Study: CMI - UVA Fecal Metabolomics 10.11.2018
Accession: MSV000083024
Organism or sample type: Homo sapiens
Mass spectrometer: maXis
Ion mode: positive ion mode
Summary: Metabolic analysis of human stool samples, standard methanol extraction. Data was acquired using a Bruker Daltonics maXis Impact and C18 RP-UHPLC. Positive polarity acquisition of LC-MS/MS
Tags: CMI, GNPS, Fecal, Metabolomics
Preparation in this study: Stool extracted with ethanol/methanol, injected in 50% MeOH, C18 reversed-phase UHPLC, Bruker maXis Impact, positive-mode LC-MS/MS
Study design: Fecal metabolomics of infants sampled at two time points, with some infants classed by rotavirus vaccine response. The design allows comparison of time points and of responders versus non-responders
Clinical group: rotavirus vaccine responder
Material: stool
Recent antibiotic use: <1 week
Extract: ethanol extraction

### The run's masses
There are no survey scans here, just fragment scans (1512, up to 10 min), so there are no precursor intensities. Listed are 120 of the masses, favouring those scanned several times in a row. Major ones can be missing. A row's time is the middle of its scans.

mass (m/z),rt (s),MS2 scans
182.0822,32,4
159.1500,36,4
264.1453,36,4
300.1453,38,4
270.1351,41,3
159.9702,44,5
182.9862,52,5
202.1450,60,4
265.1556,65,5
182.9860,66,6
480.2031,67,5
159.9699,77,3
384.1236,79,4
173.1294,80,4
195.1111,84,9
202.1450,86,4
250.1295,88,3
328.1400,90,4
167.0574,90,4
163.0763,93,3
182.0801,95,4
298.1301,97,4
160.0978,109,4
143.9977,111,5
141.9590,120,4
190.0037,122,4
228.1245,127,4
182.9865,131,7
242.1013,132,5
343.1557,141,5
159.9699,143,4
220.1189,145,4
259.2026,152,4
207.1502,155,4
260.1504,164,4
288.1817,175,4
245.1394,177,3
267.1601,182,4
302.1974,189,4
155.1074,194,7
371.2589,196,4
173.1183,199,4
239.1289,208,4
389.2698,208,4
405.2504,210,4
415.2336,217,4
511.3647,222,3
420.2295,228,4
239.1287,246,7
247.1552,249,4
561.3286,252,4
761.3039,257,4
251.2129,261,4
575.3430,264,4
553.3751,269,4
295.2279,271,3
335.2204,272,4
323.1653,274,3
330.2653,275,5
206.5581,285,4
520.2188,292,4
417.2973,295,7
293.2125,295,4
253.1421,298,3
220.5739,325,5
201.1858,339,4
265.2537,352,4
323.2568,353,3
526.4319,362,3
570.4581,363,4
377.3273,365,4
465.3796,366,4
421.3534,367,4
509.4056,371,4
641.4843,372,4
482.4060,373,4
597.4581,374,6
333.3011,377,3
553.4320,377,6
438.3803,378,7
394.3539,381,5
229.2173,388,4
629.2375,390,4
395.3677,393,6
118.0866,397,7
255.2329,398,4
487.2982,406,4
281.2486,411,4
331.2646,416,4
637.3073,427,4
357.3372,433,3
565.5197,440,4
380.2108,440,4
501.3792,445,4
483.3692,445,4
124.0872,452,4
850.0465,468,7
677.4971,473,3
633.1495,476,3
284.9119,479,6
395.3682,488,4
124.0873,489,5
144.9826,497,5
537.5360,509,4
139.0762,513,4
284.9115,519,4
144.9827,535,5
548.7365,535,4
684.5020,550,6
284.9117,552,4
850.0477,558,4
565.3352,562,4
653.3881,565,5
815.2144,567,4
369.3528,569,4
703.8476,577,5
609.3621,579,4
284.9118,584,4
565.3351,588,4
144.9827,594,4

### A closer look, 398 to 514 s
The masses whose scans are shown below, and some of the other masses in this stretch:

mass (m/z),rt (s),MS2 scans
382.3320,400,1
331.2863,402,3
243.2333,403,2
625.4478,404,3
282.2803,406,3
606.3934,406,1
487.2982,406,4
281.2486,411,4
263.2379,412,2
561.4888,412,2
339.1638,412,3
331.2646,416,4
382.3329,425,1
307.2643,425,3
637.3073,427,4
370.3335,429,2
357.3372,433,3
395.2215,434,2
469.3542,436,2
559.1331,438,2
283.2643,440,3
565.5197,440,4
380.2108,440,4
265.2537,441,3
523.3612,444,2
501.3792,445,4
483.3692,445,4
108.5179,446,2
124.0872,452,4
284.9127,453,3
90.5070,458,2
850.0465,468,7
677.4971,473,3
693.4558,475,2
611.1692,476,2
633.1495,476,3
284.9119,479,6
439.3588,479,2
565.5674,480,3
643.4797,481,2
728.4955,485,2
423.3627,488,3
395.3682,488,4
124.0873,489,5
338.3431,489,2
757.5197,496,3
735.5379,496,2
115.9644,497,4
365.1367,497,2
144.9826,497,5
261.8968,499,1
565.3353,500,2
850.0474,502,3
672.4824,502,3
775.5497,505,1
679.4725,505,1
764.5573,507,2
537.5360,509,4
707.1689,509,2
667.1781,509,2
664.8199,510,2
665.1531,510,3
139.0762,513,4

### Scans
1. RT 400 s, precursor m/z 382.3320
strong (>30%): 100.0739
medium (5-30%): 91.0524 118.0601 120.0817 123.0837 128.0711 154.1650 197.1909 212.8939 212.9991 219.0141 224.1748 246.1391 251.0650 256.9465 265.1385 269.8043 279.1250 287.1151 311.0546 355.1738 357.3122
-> Best ion formula, uncertain: C23H44NO3+. This scan alone may not settle the call. Some main peaks are unassigned, so the spectrum may be mixed.

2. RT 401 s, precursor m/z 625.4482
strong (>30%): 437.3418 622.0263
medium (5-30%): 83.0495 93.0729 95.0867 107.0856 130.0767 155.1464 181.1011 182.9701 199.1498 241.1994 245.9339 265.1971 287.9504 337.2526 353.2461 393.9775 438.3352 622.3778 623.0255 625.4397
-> Best ion formula, uncertain: C39H61O6+.

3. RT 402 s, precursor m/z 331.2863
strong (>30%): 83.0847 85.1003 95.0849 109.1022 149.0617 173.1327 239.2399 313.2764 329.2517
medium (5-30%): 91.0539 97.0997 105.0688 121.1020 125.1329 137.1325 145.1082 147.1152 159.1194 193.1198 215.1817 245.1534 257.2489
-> The ion is C19H39O4+.

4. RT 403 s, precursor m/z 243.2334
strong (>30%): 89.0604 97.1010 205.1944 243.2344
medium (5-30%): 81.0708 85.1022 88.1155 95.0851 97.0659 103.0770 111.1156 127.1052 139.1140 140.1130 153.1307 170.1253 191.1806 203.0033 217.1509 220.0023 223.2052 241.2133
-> By mass alone: 97.1010 C7H13+, 89.0604 C4H9O2+. Formula: undetermined. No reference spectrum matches.

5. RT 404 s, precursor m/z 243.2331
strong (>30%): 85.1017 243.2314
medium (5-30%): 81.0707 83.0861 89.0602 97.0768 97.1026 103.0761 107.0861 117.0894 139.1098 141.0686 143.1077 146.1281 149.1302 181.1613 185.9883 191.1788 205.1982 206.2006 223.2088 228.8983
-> By mass alone: 143.1077 C8H15O2+, 103.0761 C5H11O2+, 89.0602 C4H9O2+, 85.1017 C6H13+, 83.0861 C6H11+. Formula: undetermined. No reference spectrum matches.

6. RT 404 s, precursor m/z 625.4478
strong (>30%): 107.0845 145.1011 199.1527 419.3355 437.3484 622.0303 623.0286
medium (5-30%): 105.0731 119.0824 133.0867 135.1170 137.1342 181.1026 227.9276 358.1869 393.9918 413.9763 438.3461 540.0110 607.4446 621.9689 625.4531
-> By mass alone: 145.1011 C11H13+, 135.1170 C10H15+, 133.0867 C6H13O3+, 119.0824 C4H11N2O2+. Formula: undetermined. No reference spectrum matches.

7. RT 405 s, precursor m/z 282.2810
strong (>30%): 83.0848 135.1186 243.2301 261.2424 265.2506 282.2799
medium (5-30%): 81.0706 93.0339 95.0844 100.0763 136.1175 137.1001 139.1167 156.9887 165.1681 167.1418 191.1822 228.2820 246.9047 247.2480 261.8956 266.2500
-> The ion is C18H36NO+. This scan alone may not settle the call.

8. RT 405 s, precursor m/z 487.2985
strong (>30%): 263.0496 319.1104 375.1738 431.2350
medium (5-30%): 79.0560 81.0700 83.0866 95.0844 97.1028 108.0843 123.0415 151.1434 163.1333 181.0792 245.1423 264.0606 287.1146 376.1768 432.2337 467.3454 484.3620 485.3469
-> Best ion formula, uncertain: C29H44O4P+. This scan alone may not settle the call.
Peaks: 431.2350: C25H36O4P+ (loss of C4H8); 375.1738: C21H28O4P+ (loss of C8H16); 319.1104: C17H20O4P+ (loss of C12H24); 83.0866: C6H11+; 81.0700: C6H9+
Candidates for C29H43O4P [M+H]+, with the chance of each: CC(C)(C)c1cc2c(c(C(C)(C)C)c1)OP(=O)(O)Oc1c(cc(C(C)(C)C)cc1C(C)(C)C)C2 (30%); other (70%)

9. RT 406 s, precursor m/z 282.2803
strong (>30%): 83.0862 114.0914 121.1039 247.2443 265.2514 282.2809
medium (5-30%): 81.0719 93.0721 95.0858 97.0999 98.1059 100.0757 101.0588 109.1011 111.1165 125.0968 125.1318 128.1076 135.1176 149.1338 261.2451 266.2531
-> The ion is C18H36NO+.

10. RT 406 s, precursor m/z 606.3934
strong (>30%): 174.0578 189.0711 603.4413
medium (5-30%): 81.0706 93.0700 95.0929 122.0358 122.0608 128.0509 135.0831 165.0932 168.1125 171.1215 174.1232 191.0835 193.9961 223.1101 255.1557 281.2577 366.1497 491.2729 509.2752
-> By mass alone: 122.0608 C7H8NO+, 93.0700 C7H9+, 81.0706 C6H9+. Formula: undetermined. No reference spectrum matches.

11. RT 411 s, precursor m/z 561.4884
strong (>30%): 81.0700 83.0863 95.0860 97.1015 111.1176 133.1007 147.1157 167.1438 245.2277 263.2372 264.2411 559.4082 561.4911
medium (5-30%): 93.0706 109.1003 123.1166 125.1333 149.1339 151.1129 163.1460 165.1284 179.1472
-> The ion is C36H65O4+. Class: Fatty Acyls.
Peaks: 561.4911: C36H65O4+ (precursor); 263.2372: C18H31O+; 245.2277: C18H29+; 167.1438: C11H19O+; 165.1284: C11H17O+; 151.1129: C10H15O+; 149.1339: C11H17+; 133.1007: C10H13+; 125.1333: C9H17+; 123.1166: C9H15+; 111.1176: C8H15+; 97.1015: C7H13+; 95.0860: C7H11+; 93.0706: C7H9+; 83.0863: C6H11+; 81.0700: C6H9+

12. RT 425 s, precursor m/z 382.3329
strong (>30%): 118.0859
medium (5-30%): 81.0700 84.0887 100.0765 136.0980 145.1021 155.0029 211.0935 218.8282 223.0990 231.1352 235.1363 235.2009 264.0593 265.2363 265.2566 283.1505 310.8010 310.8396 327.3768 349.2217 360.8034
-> The ion is C23H44NO3+.
Peaks: 145.1021: C11H13+; 136.0980: C5H14NO3+; 118.0859: C5H12NO2+; 100.0765: C5H10NO+; 81.0700: C6H9+

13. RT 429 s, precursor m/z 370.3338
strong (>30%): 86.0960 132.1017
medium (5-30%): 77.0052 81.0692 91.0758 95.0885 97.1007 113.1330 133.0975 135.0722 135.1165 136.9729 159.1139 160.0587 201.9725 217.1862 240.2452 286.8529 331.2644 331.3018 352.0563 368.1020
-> The ion is C22H44NO3+.
Peaks: 135.1165: C10H15+; 132.1017: C6H14NO2+; 113.1330: C8H17+; 97.1007: C7H13+; 91.0758: C4H11O2+; 86.0960: C5H12N+; 81.0692: C6H9+

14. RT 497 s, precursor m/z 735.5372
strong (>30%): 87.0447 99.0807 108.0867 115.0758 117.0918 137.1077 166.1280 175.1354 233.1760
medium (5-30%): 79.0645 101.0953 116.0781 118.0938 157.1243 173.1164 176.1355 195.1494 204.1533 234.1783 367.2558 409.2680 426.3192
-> By mass alone: 137.1077 C8H13N2+, 117.0918 C6H13O2+, 115.0758 C6H11O2+, 99.0807 C6H11O+, 87.0447 C4H7O2+. Formula: undetermined. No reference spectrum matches.

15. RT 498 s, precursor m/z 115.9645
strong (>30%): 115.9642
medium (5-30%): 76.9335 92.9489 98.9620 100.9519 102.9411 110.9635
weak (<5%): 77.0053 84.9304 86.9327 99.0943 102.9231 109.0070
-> Reads as inorganic or metal-containing ion.

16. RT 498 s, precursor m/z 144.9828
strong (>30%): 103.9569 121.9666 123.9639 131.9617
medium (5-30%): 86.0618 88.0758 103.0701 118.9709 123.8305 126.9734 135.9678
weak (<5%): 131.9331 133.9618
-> Reads as inorganic or metal-containing ion.

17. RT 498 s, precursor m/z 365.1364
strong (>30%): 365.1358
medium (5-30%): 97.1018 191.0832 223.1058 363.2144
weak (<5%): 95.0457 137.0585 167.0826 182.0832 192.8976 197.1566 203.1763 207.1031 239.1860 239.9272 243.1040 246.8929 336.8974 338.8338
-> Best ion formula, uncertain: C20H22NaO5+. Another ion of the same compound would help confirm this.

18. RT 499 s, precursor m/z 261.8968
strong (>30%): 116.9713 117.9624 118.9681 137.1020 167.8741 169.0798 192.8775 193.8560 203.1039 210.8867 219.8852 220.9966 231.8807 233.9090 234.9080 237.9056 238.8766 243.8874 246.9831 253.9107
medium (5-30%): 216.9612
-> Reads as inorganic or metal-containing ion.

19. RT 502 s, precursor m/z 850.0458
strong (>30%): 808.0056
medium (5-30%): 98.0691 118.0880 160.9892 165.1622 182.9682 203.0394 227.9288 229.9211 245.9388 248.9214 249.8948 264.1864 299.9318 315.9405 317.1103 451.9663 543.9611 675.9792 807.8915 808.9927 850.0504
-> Formula: undetermined. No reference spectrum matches.

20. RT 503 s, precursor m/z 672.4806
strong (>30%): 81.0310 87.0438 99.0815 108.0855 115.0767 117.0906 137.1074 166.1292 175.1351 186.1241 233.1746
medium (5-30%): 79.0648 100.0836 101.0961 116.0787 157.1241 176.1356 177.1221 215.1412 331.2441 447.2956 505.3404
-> By mass alone: 137.1074 C8H13N2+, 87.0438 C4H7O2+. Formula: undetermined. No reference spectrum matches.

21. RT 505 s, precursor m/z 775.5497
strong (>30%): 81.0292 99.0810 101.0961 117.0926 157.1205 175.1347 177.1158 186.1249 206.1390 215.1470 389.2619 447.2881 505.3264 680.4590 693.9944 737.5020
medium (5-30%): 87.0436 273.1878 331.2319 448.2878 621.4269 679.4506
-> By mass alone: 101.0961 C6H13O+, 99.0810 C6H11O+. Formula: undetermined. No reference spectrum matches.

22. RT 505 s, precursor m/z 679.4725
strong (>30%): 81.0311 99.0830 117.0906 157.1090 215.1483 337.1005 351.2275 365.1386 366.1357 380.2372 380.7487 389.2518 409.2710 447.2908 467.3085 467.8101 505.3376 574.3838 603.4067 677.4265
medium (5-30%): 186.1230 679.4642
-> By mass alone: 157.1090 C6H13N4O+. Formula: undetermined. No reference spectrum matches.

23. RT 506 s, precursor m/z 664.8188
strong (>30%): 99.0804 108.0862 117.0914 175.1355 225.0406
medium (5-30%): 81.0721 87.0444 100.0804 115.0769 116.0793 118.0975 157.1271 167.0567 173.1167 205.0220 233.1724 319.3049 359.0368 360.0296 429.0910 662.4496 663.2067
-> By mass alone: 167.0567 C6H7N4O2+, 117.0914 C6H13O2+, 87.0444 C4H7O2+. Formula: undetermined. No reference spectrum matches.

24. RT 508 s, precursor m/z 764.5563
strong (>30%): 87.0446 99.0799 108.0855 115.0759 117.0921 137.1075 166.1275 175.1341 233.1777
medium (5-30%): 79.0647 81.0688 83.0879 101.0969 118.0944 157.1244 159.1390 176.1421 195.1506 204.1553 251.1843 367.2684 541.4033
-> By mass alone: 159.1390 C9H19O2+, 137.1075 C8H13N2+, 115.0759 C6H11O2+, 101.0969 C6H13O+, 87.0446 C4H7O2+. Formula: undetermined. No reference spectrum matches.

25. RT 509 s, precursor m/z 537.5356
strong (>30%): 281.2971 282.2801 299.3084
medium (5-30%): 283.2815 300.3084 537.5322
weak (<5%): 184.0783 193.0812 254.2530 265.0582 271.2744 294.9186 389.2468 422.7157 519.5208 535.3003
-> Likely formula C34H68N2O2 ([M+H]+, ion C34H69N2O2+). This scan alone may not settle the call.
Peaks: 537.5322: C34H69N2O2+ (precursor); 282.2801: C18H36NO+; 281.2971: C18H37N2+
Candidates for C34H68N2O2 [M+H]+, with the chance of each: N-[2-(hexadecanoylamino)ethyl]hexadecanamide, CCCCCCCCCCCCCCCC(=O)NCCNC(=O)CCCCCCCCCCCCCCC (20%); 2-hexyl-N-[2-(2-hexyldecanoylamino)ethyl]decanamide, CCCCCCCCC(CCCCCC)C(=O)NCCNC(=O)C(CCCCCC)CCCCCCCC (6%); other (74%)

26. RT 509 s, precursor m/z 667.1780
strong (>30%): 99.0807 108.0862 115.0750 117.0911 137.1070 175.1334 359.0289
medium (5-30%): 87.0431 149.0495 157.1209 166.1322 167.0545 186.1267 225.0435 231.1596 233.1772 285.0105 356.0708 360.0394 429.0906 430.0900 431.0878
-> Reads as siloxane background ion. This scan alone may not settle the call.

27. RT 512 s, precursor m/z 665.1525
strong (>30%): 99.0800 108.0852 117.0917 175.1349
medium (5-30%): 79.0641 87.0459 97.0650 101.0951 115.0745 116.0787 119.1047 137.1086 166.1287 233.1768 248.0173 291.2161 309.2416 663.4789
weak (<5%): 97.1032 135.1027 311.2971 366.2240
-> By mass alone: 117.0917 C6H13O2+, 97.0650 C6H9O+. Formula: undetermined. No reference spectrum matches.

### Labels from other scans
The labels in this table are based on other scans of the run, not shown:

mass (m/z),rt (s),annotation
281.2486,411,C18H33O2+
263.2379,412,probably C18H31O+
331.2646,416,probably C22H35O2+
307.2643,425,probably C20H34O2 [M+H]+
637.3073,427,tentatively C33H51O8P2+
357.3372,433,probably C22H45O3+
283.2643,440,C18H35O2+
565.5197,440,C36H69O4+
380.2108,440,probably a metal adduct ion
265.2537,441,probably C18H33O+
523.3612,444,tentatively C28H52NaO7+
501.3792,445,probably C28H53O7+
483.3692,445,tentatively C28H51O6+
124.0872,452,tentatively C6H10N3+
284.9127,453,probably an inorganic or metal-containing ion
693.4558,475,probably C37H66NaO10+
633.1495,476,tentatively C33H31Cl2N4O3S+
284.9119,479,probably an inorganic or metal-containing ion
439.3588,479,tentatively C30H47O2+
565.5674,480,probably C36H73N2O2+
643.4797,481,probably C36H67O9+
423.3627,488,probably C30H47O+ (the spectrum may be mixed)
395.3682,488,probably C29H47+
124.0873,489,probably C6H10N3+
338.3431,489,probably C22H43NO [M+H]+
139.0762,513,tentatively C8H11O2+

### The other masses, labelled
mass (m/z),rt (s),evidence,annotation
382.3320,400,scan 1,tentatively C23H44NO3+ (the spectrum may be mixed)
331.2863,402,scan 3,probably C19H39O4+
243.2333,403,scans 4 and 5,unassigned
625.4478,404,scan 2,tentatively C39H61O6+
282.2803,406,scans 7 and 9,probably C18H36NO+
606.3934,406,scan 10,unassigned
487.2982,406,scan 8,tentatively C29H44O4P+
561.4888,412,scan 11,C36H65O4+
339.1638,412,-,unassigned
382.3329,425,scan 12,C23H44NO3+
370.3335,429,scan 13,C22H44NO3+
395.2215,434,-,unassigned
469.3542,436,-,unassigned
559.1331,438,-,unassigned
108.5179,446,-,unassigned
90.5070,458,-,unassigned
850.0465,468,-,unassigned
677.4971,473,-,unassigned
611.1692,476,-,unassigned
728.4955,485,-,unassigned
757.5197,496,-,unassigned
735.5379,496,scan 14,unassigned
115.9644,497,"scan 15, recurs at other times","probably an inorganic or metal-containing ion (perhaps background, or a peak's tail)"
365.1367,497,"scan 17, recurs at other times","tentatively C20H22NaO5+ (perhaps background, or a peak's tail)"
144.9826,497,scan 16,probably an inorganic or metal-containing ion
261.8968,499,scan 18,probably an inorganic or metal-containing ion
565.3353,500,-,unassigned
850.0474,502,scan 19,unassigned
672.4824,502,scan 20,unassigned
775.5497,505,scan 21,unassigned
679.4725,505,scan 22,unassigned
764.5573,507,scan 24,unassigned
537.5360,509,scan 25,probably C34H68N2O2 [M+H]+
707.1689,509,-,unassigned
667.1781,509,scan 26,probably a siloxane background ion
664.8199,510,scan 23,unassigned
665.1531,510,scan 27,unassigned